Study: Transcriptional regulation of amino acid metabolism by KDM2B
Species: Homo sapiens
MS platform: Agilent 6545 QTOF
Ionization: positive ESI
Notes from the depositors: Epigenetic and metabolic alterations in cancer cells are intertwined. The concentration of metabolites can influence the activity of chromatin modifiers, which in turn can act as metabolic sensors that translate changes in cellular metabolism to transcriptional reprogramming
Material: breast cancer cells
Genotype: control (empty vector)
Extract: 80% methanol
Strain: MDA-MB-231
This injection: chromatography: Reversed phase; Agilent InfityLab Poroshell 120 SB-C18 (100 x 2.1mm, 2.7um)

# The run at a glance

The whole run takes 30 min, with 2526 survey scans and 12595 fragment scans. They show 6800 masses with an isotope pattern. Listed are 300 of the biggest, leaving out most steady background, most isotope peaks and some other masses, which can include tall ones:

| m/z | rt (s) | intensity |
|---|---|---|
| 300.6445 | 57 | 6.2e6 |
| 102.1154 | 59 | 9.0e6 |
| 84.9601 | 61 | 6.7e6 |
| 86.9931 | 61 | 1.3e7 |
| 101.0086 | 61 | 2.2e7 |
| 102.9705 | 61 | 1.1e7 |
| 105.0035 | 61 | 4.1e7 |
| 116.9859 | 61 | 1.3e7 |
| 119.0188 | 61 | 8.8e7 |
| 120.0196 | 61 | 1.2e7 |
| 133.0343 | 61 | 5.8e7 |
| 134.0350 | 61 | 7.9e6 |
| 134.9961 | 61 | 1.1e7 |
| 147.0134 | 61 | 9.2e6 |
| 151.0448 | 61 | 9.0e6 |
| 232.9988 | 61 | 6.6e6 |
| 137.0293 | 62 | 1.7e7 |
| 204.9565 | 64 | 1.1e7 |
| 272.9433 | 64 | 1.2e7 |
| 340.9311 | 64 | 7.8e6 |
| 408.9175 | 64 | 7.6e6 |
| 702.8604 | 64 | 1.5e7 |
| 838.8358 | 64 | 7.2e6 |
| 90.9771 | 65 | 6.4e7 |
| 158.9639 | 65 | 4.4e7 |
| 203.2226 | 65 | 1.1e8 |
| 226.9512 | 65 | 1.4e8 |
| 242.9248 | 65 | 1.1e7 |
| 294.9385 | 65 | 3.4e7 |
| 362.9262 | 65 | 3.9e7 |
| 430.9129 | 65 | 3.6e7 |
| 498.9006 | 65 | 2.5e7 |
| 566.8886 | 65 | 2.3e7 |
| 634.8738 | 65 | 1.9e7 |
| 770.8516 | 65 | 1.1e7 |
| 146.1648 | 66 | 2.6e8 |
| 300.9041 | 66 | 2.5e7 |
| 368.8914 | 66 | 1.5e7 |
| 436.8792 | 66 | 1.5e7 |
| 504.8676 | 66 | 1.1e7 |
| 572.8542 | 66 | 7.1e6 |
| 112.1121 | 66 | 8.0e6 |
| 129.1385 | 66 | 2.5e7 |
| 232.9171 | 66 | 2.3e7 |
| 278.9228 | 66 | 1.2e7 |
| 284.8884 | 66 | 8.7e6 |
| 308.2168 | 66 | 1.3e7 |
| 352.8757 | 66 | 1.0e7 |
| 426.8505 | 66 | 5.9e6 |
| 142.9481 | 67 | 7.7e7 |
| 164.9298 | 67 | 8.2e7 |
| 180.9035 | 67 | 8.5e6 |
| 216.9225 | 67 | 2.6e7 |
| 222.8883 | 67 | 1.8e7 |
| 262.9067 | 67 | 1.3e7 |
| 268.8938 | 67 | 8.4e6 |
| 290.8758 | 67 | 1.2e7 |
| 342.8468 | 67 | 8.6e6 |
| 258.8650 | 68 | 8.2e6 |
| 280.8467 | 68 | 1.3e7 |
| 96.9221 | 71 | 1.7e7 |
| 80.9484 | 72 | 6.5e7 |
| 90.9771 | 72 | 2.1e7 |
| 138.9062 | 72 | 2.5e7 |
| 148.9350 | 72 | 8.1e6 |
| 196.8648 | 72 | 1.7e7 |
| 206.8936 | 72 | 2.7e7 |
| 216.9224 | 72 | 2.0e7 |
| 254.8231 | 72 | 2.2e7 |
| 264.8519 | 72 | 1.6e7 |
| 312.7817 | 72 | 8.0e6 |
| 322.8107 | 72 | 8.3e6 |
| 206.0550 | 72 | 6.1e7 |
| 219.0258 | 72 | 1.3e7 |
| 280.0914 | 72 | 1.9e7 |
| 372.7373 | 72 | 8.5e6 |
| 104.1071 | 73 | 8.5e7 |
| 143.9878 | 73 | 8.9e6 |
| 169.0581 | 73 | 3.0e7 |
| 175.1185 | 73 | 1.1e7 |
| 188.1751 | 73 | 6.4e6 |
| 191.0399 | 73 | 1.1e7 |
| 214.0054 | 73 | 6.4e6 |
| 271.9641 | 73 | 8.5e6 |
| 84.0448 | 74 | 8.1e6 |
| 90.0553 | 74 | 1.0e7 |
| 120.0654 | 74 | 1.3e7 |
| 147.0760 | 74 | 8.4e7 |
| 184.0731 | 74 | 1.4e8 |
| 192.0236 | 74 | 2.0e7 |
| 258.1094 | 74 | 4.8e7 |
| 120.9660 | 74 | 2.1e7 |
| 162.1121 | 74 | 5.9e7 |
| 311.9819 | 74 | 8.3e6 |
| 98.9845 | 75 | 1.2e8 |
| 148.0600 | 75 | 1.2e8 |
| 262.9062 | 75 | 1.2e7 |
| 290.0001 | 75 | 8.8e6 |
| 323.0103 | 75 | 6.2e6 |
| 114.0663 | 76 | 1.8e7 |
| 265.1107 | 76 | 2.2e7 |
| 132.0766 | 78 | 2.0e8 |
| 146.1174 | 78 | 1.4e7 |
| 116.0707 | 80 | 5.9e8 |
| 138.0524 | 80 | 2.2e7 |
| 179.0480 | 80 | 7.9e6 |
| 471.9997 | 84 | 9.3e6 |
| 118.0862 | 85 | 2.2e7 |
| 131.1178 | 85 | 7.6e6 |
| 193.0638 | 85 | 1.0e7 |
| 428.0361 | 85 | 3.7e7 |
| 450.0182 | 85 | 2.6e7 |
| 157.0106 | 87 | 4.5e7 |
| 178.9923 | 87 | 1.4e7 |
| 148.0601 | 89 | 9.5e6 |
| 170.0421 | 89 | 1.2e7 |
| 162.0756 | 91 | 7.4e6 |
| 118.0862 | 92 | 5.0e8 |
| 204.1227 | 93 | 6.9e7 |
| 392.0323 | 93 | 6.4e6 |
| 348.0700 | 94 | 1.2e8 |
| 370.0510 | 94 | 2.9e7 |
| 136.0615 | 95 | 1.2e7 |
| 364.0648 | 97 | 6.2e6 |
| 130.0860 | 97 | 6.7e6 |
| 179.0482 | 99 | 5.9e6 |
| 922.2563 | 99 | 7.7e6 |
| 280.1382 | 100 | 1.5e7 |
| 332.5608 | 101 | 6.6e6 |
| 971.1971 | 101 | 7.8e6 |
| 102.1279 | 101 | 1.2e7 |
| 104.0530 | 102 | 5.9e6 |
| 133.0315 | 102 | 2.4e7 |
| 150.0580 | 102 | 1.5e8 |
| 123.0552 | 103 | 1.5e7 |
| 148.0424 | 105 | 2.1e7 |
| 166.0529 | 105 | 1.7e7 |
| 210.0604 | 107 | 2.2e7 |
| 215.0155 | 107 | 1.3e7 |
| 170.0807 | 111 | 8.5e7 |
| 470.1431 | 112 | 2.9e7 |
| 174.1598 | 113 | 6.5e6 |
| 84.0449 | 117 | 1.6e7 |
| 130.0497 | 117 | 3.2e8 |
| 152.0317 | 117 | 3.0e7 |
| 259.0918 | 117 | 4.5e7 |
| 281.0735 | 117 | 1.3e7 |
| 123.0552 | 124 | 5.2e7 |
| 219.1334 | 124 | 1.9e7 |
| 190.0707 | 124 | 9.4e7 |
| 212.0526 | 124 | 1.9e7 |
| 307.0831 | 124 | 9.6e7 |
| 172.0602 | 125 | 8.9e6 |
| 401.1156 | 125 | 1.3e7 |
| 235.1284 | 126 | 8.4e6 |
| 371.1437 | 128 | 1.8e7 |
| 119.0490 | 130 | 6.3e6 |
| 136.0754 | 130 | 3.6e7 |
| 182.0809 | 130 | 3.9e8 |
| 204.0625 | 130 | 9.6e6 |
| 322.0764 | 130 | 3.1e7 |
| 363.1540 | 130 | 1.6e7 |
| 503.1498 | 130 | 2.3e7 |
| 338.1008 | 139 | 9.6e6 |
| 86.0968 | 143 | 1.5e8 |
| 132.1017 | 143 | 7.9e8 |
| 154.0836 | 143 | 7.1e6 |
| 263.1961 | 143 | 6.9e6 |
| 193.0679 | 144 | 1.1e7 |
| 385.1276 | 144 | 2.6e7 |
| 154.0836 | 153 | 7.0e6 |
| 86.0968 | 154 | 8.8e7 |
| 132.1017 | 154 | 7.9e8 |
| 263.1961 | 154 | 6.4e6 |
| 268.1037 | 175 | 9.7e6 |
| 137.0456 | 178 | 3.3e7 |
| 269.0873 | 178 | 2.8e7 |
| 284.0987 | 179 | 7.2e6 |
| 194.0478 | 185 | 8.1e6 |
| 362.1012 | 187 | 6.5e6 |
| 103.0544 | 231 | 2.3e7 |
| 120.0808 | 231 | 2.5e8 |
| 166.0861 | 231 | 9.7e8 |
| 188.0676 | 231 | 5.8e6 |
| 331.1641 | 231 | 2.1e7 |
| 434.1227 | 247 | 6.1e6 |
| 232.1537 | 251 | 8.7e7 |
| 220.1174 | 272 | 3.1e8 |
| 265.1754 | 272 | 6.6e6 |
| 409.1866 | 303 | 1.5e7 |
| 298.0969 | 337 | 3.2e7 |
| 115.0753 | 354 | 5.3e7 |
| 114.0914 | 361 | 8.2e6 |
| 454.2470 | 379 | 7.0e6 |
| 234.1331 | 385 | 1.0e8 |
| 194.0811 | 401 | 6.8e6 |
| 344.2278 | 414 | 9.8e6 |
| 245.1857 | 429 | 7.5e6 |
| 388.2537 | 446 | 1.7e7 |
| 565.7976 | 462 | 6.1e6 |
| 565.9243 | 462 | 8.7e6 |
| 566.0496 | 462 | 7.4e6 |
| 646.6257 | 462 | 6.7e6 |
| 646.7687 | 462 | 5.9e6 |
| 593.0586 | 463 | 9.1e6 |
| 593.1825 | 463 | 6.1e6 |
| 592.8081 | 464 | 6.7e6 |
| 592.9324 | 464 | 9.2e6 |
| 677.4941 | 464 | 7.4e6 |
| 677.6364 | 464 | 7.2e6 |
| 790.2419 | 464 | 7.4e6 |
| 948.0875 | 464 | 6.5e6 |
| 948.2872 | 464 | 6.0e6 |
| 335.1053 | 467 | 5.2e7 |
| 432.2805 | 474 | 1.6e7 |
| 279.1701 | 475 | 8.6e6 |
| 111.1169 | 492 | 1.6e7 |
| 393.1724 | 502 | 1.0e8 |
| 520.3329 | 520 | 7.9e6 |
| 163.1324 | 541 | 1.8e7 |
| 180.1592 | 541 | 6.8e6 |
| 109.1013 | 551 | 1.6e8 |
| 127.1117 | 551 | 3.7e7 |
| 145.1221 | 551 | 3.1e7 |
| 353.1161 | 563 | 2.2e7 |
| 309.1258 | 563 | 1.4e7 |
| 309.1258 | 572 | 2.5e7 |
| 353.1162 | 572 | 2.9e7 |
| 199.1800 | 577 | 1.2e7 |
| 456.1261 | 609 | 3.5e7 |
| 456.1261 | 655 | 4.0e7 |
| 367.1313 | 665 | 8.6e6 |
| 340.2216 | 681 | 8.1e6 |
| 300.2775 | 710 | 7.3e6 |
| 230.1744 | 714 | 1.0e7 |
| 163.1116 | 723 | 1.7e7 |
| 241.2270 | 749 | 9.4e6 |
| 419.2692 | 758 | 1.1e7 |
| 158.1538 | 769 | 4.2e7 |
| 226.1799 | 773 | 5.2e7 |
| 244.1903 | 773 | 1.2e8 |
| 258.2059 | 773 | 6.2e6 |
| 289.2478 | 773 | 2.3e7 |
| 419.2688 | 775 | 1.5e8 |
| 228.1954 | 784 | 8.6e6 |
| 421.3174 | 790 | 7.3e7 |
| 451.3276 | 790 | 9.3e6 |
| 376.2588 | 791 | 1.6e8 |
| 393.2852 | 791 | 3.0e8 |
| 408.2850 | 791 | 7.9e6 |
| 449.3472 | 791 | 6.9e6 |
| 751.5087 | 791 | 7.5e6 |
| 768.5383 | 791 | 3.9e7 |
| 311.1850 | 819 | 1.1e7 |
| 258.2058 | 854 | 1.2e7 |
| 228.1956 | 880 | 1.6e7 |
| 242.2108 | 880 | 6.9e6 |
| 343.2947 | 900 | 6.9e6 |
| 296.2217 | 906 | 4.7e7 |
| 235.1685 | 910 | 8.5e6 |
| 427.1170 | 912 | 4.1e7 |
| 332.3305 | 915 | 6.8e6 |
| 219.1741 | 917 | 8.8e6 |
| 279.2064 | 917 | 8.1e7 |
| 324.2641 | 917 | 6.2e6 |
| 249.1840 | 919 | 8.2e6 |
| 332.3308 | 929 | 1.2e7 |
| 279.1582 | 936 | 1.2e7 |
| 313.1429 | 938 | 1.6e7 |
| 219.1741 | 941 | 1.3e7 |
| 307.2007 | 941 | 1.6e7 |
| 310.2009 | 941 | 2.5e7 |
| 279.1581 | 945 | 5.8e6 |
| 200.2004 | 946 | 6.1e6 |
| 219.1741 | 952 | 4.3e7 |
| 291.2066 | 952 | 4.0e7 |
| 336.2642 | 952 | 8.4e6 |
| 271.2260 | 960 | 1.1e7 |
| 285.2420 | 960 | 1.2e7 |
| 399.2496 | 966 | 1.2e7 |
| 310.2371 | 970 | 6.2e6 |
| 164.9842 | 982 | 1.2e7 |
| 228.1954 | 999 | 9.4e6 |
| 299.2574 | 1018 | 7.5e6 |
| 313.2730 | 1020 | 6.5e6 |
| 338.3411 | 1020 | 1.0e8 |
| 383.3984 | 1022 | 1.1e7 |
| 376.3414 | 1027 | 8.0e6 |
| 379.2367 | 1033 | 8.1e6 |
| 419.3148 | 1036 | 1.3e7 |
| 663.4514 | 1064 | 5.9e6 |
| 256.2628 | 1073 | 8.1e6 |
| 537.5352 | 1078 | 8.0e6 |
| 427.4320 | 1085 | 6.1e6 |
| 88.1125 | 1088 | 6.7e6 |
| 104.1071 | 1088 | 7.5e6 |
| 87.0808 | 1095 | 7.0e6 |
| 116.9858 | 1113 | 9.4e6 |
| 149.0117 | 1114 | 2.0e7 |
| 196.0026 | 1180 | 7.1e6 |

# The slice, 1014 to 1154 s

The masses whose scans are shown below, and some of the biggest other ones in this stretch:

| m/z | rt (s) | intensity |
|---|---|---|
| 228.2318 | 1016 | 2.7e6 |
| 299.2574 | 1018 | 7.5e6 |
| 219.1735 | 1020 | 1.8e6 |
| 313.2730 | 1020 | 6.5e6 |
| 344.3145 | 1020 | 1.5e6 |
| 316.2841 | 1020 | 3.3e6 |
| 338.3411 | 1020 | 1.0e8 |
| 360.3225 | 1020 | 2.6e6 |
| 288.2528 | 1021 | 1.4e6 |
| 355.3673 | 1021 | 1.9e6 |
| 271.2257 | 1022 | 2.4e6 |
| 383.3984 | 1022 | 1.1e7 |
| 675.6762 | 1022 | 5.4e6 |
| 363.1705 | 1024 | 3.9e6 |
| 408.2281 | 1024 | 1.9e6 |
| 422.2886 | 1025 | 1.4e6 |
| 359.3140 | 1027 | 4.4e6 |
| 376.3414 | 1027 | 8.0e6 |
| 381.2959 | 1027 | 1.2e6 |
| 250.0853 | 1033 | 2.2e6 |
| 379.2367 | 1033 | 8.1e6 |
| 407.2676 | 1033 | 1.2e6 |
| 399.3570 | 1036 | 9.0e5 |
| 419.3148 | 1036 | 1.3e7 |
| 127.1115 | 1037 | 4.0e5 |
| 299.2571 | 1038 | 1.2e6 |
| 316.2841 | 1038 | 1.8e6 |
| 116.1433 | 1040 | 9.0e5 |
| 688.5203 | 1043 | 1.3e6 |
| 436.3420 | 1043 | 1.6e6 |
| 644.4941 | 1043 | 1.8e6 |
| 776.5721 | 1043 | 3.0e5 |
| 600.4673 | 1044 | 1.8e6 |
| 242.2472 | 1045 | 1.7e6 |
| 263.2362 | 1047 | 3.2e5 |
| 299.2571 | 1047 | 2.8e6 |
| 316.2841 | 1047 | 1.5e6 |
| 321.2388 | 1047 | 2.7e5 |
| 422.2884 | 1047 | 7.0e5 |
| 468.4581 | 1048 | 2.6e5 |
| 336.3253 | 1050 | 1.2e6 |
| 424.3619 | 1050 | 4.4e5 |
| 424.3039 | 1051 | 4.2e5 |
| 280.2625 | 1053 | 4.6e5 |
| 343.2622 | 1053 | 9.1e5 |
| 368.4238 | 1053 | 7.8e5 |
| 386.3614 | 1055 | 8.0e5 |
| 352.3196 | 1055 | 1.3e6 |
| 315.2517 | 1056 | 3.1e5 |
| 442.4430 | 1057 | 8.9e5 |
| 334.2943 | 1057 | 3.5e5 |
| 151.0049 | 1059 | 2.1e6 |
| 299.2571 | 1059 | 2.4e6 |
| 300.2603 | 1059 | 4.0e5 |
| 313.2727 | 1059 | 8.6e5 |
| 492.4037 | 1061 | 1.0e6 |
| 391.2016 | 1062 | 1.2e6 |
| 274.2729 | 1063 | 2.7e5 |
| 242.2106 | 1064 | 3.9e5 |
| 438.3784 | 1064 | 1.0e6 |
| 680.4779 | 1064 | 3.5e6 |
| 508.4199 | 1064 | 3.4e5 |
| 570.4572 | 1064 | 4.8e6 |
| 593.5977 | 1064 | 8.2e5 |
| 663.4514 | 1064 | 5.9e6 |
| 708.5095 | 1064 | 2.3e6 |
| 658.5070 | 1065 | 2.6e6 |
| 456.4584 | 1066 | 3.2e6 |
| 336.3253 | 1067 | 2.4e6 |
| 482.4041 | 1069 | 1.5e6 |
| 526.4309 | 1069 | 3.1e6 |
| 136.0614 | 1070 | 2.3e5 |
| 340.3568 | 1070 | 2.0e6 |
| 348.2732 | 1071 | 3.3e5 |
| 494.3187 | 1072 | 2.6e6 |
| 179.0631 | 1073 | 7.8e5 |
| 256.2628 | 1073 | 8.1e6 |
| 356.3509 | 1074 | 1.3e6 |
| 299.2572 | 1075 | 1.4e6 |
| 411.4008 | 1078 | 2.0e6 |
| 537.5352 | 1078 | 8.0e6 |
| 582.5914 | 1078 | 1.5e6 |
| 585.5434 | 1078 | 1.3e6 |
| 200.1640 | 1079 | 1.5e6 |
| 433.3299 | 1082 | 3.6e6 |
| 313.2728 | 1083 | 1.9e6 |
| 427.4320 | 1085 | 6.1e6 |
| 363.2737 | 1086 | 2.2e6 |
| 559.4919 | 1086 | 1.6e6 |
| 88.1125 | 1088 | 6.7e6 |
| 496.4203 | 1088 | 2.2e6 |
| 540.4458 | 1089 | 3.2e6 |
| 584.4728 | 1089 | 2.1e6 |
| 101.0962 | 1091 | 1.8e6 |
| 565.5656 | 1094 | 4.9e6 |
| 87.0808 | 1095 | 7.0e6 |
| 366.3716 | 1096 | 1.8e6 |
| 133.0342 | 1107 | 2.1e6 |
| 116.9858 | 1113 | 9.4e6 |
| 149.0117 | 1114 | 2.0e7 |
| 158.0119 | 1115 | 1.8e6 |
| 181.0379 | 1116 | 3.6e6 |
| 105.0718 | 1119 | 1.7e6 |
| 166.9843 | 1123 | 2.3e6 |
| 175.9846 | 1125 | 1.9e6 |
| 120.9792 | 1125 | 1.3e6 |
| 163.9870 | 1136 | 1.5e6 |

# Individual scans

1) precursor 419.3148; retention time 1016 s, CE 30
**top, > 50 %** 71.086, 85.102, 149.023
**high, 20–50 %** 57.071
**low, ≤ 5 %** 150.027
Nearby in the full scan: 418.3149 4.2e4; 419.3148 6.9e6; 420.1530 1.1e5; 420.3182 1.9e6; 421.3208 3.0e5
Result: Low-mass fragments fit 85.102 C6H13+, 71.086 C5H11+.

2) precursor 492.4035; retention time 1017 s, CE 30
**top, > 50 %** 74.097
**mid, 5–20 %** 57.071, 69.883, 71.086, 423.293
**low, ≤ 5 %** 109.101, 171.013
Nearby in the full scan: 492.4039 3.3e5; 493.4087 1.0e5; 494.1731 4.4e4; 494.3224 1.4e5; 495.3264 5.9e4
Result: Best ion formula, uncertain: C30H54NO4+. (p = 0.82).
Fragment ions:
- 109.101 = C8H13+
- 71.086 = C5H11+
- 57.071 = C4H9+

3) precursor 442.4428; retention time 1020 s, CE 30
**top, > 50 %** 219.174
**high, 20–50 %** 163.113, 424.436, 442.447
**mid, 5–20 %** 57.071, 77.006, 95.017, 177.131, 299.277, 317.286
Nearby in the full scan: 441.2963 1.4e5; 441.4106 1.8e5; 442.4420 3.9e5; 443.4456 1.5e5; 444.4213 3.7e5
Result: Neutral losses: H2O to 424.436. Low-mass fragments fit 163.113 C11H15O+.

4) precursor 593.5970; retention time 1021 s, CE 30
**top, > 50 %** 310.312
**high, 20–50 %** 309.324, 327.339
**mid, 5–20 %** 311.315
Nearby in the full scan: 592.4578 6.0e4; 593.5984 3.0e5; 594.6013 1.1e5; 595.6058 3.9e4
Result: Likely CCCCCCCCCCCCCCCCCC(=O)NCCNC(=O)CCCCCCCCCCCCCCCCC or a close isomer (C38H76N2O2, [M+H]+). (p = 0.75). Likely class: Fatty Acyls.
Fragment ions:
- 310.312 = C20H40NO+

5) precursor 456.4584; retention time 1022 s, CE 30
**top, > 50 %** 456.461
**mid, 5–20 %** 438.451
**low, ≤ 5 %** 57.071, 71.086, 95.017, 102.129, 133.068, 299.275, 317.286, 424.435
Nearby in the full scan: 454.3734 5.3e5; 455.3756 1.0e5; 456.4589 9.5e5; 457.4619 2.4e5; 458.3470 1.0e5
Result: Neutral losses: H2O to 438.451, CH4O to 424.435. Low-mass fragments fit 102.129 C6H16N+, 71.086 C5H11+.

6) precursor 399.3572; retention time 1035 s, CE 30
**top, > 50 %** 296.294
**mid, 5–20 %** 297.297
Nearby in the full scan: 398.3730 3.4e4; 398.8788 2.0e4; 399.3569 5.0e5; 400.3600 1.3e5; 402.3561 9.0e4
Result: Composition C23H47N2O3+; not identified further.

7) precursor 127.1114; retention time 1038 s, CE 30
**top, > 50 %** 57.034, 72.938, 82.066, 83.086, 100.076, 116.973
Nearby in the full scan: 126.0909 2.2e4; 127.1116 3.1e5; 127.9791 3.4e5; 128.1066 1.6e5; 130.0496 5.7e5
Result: C8H15O+; most likely C8H14O as [M+H]+. No structure assigned.

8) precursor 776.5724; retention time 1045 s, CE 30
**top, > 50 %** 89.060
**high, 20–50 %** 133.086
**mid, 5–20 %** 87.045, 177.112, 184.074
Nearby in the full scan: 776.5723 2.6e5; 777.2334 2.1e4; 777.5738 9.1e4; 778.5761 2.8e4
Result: Best ion formula, uncertain: C38H82NO14+. (p = 0.50). Likely class: Organooxygen compounds.
Chance of each structure for C38H78O14 [M+NH4]+:
- 0.42 CCCCCCCCCCCCOCCOCCOCCOCCOCCOCCOCCOCCOCCOCCOCCOCCOCCO
- 0.58 other
Fragment ions:
- 177.112 = C8H17O4+
- 133.086 = C6H13O3+
- 89.060 = C4H9O2+
- 87.045 = C4H7O2+

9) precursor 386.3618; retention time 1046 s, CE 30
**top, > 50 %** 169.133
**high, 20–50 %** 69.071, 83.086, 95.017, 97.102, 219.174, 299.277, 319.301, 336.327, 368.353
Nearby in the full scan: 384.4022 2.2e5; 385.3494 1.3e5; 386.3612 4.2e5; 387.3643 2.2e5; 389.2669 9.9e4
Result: Composition C23H48NO3+; not identified further.

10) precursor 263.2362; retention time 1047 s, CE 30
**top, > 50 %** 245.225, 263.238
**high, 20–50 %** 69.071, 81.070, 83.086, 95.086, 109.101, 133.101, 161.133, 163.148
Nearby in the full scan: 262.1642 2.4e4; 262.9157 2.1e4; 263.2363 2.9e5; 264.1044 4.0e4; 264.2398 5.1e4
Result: Composition C18H31O+; not identified further. (p = 1.00). Likely class: Fatty Acyls.
Fragment ions:
- 263.238 = C18H31O+ (precursor)
- 163.148 = C12H19+
- 161.133 = C12H17+
- 133.101 = C10H13+
- 109.101 = C8H13+
- 95.086 = C7H11+
- 83.086 = C6H11+
- 81.070 = C6H9+
- 69.071 = C5H9+

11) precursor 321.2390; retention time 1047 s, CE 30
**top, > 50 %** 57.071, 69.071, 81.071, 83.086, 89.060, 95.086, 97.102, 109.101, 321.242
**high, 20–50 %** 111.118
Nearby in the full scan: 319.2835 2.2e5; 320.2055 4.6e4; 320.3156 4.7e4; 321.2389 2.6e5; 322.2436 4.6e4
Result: Best ion formula, uncertain: C18H34NaO3+. (p = 0.50).
Fragment ions:
- 321.242 = C18H34NaO3+ (precursor)
- 111.118 = C8H15+
- 109.101 = C8H13+
- 97.102 = C7H13+
- 95.086 = C7H11+
- 83.086 = C6H11+
- 81.071 = C6H9+
- 69.071 = C5H9+
- 57.071 = C4H9+

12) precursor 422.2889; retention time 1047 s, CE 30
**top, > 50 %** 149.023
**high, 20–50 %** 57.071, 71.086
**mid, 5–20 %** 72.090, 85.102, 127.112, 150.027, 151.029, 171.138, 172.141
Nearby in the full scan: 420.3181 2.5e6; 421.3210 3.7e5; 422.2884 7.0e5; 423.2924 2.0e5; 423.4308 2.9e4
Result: C24H40NO5+; most likely C24H36O5 as [M+NH4]+. No structure assigned. (p = 0.89). Likely class: Benzene and substituted derivatives.
Fragment ions:
- 171.138 = C10H19O2+
- 149.023 = C8H5O3+
- 127.112 = C8H15O+
- 85.102 = C6H13+
- 71.086 = C5H11+
- 57.071 = C4H9+

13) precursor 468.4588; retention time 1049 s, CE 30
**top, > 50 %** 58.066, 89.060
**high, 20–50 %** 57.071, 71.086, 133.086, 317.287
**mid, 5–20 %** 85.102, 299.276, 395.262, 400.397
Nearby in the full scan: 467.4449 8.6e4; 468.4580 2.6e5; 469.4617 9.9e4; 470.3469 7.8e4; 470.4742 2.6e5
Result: Low-mass fragments fit 133.086 C6H13O3+, 89.060 C4H9O2+, 85.102 C6H13+, 71.086 C5H11+. Often a marker: 133.086 (polyethylene glycol unit), 89.060 (polyethylene glycol unit); isomers are possible.

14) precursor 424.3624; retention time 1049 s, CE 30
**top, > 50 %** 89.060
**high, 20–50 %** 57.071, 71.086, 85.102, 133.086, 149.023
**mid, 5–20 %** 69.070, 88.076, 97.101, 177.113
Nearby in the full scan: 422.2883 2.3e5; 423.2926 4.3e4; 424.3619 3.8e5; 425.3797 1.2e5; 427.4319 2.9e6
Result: Likely Laureth-5, CCCCCCCCCCCCOCCOCCOCCOCCOCCO or a close isomer (C22H46O6, [M+NH4]+). (p = 0.83). Likely class: Organooxygen compounds.
Chance of each structure for C22H46O6 [M+NH4]+:
- 0.37 Laureth-5, CCCCCCCCCCCCOCCOCCOCCOCCOCCO
- 0.05 CCCCCCCCC(C)CCOCCOCCOCCOCCOCCO
- 0.58 other
Fragment ions:
- 97.101 = C7H13+
- 85.102 = C6H13+
- 71.086 = C5H11+
- 69.070 = C5H9+
- 57.071 = C4H9+

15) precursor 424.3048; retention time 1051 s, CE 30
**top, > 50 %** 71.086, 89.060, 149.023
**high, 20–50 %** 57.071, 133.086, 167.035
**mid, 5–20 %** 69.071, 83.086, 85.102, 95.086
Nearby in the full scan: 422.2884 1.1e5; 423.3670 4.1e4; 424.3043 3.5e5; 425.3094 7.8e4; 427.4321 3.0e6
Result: Best ion formula, uncertain: C24H42NO5+. This spectrum alone may not be enough to confirm it. (p = 0.62).
Fragment ions:
- 167.035 = C8H7O4+
- 149.023 = C8H5O3+
- 95.086 = C7H11+
- 85.102 = C6H13+
- 83.086 = C6H11+
- 71.086 = C5H11+
- 69.071 = C5H9+
- 57.071 = C4H9+

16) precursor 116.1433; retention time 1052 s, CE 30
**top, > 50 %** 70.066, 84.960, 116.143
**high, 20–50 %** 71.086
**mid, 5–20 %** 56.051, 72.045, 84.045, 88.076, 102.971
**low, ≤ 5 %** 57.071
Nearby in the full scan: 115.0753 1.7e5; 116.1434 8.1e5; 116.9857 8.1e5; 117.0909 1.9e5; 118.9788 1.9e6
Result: Neutral losses: C2H7N to 71.086. Low-mass fragments fit 71.086 C5H11+.

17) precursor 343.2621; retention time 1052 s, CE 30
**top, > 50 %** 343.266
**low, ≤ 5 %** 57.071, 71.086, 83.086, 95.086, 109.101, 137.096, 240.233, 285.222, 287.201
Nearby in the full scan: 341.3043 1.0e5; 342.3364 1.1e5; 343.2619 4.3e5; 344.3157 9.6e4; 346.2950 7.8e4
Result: Best ion formula, uncertain: C23H35O2+. (p = 0.56).
Fragment ions:
- 343.266 = C23H35O2+ (precursor)
- 287.201 = C19H27O2+
- 285.222 = C20H29O+
- 137.096 = C9H13O+
- 109.101 = C8H13+
- 95.086 = C7H11+
- 83.086 = C6H11+
- 71.086 = C5H11+
- 57.071 = C4H9+

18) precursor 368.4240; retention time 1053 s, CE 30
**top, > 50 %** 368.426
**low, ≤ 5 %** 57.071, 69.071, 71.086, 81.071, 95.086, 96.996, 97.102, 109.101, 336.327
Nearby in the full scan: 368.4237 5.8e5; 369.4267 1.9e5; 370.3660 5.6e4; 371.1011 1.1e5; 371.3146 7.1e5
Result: Best ion formula, uncertain: C25H54N+.

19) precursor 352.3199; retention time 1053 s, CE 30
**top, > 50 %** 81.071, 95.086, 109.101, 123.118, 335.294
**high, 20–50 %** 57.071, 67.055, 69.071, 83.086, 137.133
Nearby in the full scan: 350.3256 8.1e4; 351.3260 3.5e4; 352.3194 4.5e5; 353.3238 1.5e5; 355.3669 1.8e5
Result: Tentatively the lipid FA 22:3 (C22H38O2, [M+NH4]+). (p = 0.51).
Fragment ions:
- 137.133 = C10H17+
- 123.118 = C9H15+
- 109.101 = C8H13+
- 95.086 = C7H11+
- 83.086 = C6H11+
- 81.071 = C6H9+
- 69.071 = C5H9+
- 67.055 = C5H7+
- 57.071 = C4H9+

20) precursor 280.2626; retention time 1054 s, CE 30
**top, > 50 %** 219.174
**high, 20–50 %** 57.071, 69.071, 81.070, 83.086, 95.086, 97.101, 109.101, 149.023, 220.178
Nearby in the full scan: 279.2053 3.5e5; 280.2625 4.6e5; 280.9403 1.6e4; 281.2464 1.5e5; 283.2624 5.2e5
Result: Best ion formula, uncertain: C18H34NO+. (p = 0.88).
Fragment ions:
- 109.101 = C8H13+
- 97.101 = C7H13+
- 95.086 = C7H11+
- 83.086 = C6H11+
- 81.070 = C6H9+
- 69.071 = C5H9+
- 57.071 = C4H9+

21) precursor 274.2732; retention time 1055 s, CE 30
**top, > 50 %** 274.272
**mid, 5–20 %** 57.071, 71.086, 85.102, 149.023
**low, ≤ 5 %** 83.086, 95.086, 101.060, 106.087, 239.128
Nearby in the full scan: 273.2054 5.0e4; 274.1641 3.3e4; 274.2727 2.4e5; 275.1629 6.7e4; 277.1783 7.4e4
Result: Low-mass fragments fit 106.087 C4H12NO2+, 85.102 C6H13+, 71.086 C5H11+.

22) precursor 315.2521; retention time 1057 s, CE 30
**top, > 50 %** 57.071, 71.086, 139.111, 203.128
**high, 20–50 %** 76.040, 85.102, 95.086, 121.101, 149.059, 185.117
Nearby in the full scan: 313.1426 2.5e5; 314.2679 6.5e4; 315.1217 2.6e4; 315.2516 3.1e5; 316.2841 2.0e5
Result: Tentatively Dibutyl sebacate, CCCCOC(=O)CCCCCCCCC(=O)OCCCC or a related isomer (C18H34O4, [M+H]+). (p = 0.63).
Fragment ions:
- 203.128 = C10H19O4+
- 121.101 = C9H13+
- 95.086 = C7H11+
- 85.102 = C6H13+
- 71.086 = C5H11+
- 57.071 = C4H9+

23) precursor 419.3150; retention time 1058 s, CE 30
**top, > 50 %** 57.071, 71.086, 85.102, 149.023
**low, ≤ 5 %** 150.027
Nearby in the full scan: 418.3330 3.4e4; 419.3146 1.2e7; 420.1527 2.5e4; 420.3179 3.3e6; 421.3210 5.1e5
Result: Low-mass fragments fit 85.102 C6H13+, 71.086 C5H11+.

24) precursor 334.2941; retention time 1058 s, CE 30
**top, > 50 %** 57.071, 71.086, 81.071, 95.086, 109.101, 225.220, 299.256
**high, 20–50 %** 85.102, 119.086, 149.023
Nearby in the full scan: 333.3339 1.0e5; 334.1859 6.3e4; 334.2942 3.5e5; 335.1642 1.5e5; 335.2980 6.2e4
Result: Composition C18H40NO4+; not identified further. (p = 1.00). Likely class: Glycerolipids.
Fragment ions:
- 119.086 = C9H11+
- 109.101 = C8H13+
- 95.086 = C7H11+
- 85.102 = C6H13+
- 81.071 = C6H9+
- 71.086 = C5H11+
- 57.071 = C4H9+

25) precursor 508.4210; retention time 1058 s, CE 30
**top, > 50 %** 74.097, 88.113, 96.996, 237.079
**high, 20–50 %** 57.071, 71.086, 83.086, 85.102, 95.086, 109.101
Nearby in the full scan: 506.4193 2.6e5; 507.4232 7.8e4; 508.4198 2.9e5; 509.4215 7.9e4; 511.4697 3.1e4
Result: Low-mass fragments fit 109.101 C8H13+, 95.086 C7H11+, 85.102 C6H13+, 83.086 C6H11+, 74.097 C4H12N+, 71.086 C5H11+.

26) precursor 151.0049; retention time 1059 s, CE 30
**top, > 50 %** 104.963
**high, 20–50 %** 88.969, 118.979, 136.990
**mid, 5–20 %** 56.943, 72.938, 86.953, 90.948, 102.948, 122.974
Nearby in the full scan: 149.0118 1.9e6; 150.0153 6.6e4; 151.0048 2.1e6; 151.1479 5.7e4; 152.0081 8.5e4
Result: Likely inorganic or metal-containing ion. (p = 0.80)

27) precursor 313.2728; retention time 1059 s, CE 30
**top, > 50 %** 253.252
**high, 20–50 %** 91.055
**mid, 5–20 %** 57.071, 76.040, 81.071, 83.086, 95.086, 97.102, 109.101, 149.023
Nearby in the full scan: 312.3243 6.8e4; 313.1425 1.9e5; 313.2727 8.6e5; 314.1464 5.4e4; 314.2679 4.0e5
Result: C19H37O3+; most likely C19H36O3 as [M+H]+. No structure assigned.

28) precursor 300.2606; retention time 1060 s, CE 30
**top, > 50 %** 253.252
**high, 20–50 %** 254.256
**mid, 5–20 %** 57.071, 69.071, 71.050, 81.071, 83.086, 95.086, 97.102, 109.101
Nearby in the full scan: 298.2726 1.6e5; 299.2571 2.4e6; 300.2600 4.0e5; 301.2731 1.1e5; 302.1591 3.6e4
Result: Composition C18H35O3+; not identified further. The selected precursor is its M+1 isotope peak.

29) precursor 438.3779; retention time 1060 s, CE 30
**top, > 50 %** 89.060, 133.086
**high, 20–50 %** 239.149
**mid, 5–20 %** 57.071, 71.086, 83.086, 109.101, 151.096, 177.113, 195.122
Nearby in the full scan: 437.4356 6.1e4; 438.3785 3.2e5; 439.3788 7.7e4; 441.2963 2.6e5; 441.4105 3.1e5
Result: C23H52NO6+; most likely C23H48O6 as [M+NH4]+. No structure assigned. (p = 0.87). Likely class: Organooxygen compounds.
Chance of each structure for C23H48O6 [M+NH4]+:
- 0.13 2-[2-[2-[2-(2-tridecoxyethoxy)ethoxy]ethoxy]ethoxy]ethanol, CCCCCCCCCCCCCOCCOCCOCCOCCOCCO
- 0.08 CCCCCCCCCCCC(C)OCCOCCOCCOCCOCCO (in silico)
- 0.03 CCCCCCCC(CCCCC)OCCOCCOCCOCCOCCO
- 0.76 other
Fragment ions:
- 109.101 = C8H13+
- 83.086 = C6H11+
- 71.086 = C5H11+
- 57.071 = C4H9+

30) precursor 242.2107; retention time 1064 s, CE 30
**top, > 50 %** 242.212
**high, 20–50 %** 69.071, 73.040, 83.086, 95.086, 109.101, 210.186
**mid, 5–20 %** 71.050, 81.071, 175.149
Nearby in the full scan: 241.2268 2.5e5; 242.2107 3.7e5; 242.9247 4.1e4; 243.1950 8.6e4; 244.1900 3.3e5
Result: C14H28NO2+; most likely C14H27NO2 as [M+H]+. No structure assigned. (p = 0.73).
Chance of each structure for C14H27NO2 [M+H]+:
- 0.23 methyl (Z)-13-aminotridec-8-enoate, COC(=O)CCCCCCC=CCCCCN
- 0.77 other
Fragment ions:
- 242.212 = C14H28NO2+ (precursor)
- 210.186 = C13H24NO+
- 175.149 = C13H19+
- 109.101 = C8H13+
- 95.086 = C7H11+
- 83.086 = C6H11+
- 81.071 = C6H9+
- 71.050 = C4H7O+
- 69.071 = C5H9+

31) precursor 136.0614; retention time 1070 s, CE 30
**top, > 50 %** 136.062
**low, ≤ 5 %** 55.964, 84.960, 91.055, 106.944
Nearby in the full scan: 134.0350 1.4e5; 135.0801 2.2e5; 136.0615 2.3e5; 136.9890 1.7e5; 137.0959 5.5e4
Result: Best ion formula, uncertain: C5H6N5+.

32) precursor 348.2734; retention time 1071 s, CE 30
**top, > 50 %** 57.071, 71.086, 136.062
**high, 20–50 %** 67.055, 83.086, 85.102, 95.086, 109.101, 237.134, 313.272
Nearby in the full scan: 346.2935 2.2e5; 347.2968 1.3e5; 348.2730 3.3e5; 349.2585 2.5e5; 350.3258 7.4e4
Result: Low-mass fragments fit 136.062 C5H6N5+, 109.101 C8H13+, 95.086 C7H11+, 85.102 C6H13+, 83.086 C6H11+, 71.086 C5H11+, 67.055 C5H7+. Often a marker: 136.062 (protonated adenine); isomers are possible.

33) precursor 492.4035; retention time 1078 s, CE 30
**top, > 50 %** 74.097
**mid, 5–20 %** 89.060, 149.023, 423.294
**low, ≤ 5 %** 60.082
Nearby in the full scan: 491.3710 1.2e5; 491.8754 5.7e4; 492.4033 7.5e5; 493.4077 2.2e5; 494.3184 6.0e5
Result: Best ion formula, uncertain: C30H54NO4+. (p = 0.82).
Fragment ions:
- 149.023 = C8H5O3+

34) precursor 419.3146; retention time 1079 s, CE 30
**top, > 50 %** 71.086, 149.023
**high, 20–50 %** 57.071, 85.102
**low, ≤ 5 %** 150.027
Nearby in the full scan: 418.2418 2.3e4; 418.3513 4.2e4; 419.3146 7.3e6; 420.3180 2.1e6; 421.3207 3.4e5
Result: Low-mass fragments fit 85.102 C6H13+, 71.086 C5H11+.

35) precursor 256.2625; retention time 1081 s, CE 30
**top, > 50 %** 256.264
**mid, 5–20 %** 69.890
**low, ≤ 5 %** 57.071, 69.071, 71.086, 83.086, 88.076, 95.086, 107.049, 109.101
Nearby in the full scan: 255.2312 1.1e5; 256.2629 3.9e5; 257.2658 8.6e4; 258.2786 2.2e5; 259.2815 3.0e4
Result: C16H34NO+; most likely C16H33NO as [M+H]+. No structure assigned. (p = 0.74).
Chance of each structure for C16H33NO [M+H]+:
- 0.33 Palmitamide, CCCCCCCCCCCCCCCC(N)=O
- 0.67 other
Fragment ions:
- 256.264 = C16H34NO+ (precursor)
- 109.101 = C8H13+
- 95.086 = C7H11+
- 88.076 = C4H10NO+
- 83.086 = C6H11+
- 71.086 = C5H11+
- 69.071 = C5H9+
- 57.071 = C4H9+

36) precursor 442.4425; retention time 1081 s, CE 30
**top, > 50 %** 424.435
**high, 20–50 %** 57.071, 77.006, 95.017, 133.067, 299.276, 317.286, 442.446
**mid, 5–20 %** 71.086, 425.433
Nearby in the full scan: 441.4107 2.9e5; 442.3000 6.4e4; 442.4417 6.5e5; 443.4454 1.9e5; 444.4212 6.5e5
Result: Neutral losses: H2O to 424.435. Low-mass fragments fit 71.086 C5H11+.

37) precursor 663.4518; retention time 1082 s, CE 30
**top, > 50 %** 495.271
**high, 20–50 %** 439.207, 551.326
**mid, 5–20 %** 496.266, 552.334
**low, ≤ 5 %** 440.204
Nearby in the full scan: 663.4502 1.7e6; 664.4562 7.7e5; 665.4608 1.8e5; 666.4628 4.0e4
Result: Best ion formula, uncertain: C42H64O4P+. This spectrum alone may not be enough to confirm it. Some main peaks are unassigned, so the spectrum may be mixed.

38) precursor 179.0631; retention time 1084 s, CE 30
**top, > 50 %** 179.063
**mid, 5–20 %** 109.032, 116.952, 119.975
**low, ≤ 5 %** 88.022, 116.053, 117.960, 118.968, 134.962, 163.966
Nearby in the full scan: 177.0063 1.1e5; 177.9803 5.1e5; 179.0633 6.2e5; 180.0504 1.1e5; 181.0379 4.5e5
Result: No annotation.

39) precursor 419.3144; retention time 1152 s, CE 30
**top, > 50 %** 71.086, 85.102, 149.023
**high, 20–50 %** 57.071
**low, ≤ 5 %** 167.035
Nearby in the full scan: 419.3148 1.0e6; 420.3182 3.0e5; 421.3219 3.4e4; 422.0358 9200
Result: C26H43O4+; most likely C26H42O4 as [M+H]+. No structure assigned. This spectrum alone may not be enough to confirm it. (p = 0.71).
Fragment ions:
- 167.035 = C8H7O4+
- 149.023 = C8H5O3+
- 85.102 = C6H13+
- 71.086 = C5H11+
- 57.071 = C4H9+

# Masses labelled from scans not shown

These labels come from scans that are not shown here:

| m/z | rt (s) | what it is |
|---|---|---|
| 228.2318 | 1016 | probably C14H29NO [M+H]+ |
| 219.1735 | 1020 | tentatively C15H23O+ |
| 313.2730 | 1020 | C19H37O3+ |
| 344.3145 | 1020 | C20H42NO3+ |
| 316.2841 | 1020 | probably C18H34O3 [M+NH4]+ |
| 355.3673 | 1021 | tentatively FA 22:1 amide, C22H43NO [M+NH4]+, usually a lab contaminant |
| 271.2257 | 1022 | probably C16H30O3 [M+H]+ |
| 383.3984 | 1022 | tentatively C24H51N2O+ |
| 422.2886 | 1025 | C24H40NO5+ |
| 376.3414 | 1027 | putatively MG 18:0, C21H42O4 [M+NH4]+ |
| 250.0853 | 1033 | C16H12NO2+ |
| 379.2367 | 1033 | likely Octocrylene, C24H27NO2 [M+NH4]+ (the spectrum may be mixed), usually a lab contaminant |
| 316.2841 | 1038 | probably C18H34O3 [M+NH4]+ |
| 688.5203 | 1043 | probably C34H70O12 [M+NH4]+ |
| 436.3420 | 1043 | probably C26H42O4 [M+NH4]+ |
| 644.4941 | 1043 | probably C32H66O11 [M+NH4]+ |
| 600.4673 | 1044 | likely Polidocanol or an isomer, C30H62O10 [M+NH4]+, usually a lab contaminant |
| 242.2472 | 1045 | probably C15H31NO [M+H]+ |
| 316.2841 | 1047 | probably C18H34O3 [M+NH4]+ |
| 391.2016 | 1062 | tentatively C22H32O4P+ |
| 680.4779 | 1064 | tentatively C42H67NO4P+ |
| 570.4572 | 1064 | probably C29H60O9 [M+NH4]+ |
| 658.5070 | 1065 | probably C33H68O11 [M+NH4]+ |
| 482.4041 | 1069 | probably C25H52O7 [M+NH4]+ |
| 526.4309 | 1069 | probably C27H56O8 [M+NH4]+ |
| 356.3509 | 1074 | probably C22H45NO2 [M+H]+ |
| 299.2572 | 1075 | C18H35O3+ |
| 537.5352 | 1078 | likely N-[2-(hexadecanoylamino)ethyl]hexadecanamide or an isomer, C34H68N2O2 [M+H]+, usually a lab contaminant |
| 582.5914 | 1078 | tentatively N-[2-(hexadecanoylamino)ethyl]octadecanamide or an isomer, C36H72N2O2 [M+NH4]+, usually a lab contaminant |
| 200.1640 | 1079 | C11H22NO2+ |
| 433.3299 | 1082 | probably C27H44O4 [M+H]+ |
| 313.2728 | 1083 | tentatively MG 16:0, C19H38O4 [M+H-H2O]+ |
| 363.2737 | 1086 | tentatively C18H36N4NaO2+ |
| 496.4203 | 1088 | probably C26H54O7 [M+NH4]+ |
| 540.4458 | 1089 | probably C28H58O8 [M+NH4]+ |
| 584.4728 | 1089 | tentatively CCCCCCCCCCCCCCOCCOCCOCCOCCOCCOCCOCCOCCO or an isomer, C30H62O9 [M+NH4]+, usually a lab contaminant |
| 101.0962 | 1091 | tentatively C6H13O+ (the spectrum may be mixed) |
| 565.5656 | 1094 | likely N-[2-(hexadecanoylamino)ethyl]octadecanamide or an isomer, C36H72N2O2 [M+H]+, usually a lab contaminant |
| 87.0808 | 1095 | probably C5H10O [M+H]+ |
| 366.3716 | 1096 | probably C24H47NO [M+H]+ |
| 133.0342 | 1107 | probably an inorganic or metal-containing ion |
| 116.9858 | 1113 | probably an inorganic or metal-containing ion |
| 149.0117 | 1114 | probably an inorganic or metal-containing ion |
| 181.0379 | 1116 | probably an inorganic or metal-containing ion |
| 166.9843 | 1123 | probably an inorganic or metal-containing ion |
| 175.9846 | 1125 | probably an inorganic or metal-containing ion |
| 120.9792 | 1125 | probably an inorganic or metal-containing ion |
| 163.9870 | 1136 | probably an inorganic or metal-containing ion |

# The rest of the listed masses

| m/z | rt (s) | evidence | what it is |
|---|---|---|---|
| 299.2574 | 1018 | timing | probably [M+H]+ of the molecule that gives 316.2841 (C18H34O3) |
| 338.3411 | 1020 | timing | probably [M+H]+ of the molecule that gives 355.3673 (tentatively FA 22:1 amide), usually a lab contaminant |
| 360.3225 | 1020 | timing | probably [M+Na]+ of the molecule that gives 355.3673 (tentatively FA 22:1 amide), usually a lab contaminant |
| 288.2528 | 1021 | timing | probably [M+NH4]+ of the molecule that gives 271.2257 (C16H30O3) |
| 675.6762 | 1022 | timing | probably [2M+H]+ of the molecule that gives 355.3673 (tentatively FA 22:1 amide), usually a lab contaminant |
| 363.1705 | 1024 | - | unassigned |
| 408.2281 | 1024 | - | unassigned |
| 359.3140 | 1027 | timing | probably [M+H]+ of the molecule that gives 376.3414 (putatively MG 18:0) |
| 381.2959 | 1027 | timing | probably [M+Na]+ of the molecule that gives 376.3414 (putatively MG 18:0) |
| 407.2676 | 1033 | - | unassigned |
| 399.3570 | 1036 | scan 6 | probably C23H47N2O3+ |
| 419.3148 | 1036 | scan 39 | probably C26H42O4 [M+H]+ |
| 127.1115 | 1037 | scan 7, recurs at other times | probably C8H14O [M+H]+ (perhaps background, or a peak's tail) |
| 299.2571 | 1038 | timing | probably [M+H]+ of the molecule that gives 316.2841 (C18H34O3) |
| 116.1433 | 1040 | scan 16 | unassigned |
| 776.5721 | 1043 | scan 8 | tentatively C38H82NO14+ |
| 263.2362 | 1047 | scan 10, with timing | probably [M+H-2H2O]+ of the molecule that gives 316.2841 (C18H34O3) |
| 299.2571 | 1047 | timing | probably [M+H]+ of the molecule that gives 316.2841 (C18H34O3) |
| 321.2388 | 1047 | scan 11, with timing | probably [M+Na]+ of the molecule that gives 316.2841 (C18H34O3) |
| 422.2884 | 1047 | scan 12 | probably C24H36O5 [M+NH4]+ |
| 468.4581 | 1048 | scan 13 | unassigned |
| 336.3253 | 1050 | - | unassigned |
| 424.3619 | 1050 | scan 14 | likely Laureth-5 or an isomer, C22H46O6 [M+NH4]+, usually a lab contaminant |
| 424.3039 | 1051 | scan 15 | tentatively C24H42NO5+ |
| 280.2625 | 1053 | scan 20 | tentatively C18H34NO+ |
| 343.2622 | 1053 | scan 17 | tentatively C23H35O2+ |
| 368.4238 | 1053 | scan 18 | tentatively C25H54N+ |
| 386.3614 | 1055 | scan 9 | probably C23H48NO3+ |
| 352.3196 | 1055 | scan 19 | tentatively FA 22:3, C22H38O2 [M+NH4]+ |
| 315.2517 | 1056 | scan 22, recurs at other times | tentatively Dibutyl sebacate or an isomer, C18H34O4 [M+H]+, usually a lab contaminant (perhaps background, or a peak's tail) |
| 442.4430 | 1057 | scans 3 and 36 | unassigned |
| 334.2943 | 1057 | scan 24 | C18H40NO4+ |
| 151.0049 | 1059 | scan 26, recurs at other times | probably an inorganic or metal-containing ion (perhaps background, or a peak's tail) |
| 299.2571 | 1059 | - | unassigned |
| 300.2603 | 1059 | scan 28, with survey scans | probably an isotope peak of 299.2571 |
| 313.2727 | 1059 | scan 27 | probably C19H36O3 [M+H]+ |
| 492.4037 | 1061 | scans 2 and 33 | tentatively C30H54NO4+ |
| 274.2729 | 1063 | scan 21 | unassigned |
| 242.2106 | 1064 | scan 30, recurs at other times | probably C14H27NO2 [M+H]+ (perhaps background, or a peak's tail) |
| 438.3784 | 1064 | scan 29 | probably C23H48O6 [M+NH4]+ |
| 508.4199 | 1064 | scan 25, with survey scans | probably an isotope peak of 506.4197 |
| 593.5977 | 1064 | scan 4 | likely CCCCCCCCCCCCCCCCCC(=O)NCCNC(=O)CCCCCCCCCCCCCCCCC or an isomer, C38H76N2O2 [M+H]+, usually a lab contaminant |
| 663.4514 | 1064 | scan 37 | tentatively C42H64O4P+ (the spectrum may be mixed) |
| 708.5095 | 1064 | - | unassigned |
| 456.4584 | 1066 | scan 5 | unassigned |
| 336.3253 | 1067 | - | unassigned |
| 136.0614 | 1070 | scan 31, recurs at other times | tentatively C5H6N5+ (perhaps background, or a peak's tail) |
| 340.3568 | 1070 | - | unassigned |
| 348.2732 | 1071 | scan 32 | unassigned |
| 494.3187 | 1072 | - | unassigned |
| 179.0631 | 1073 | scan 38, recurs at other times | unassigned (perhaps background, or a peak's tail) |
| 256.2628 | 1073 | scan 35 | probably C16H33NO [M+H]+ |
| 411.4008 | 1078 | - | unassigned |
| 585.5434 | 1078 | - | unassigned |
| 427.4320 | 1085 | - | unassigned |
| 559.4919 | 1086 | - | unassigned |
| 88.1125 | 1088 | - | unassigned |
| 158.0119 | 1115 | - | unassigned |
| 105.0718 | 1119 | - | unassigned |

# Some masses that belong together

- At 1020 s, 2 masses probably come from one molecule, C18H34O3: 316.2841 [M+NH4]+ and 299.2574 [M+H]+.
- At 1021 s, 4 masses probably come from one molecule, tentatively FA 22:1 amide (C22H43NO), usually a lab contaminant: 355.3673 [M+NH4]+, 338.3411 [M+H]+, 360.3225 [M+Na]+ and 675.6762 [2M+H]+.
- At 1022 s, 2 masses probably come from one molecule, C16H30O3: 271.2257 [M+H]+ and 288.2528 [M+NH4]+.
- At 1027 s, 3 masses probably come from one molecule, putatively MG 18:0 (C21H42O4): 376.3414 [M+NH4]+, 359.3140 [M+H]+ and 381.2959 [M+Na]+.
- At 1038 s, 2 masses probably come from one molecule, C18H34O3: 316.2841 [M+NH4]+ and 299.2571 [M+H]+.
- At 1047 s, 4 masses probably come from one molecule, C18H34O3: 316.2841 [M+NH4]+, 299.2571 [M+H]+, 321.2388 [M+Na]+ and 263.2362 [M+H-2H2O]+.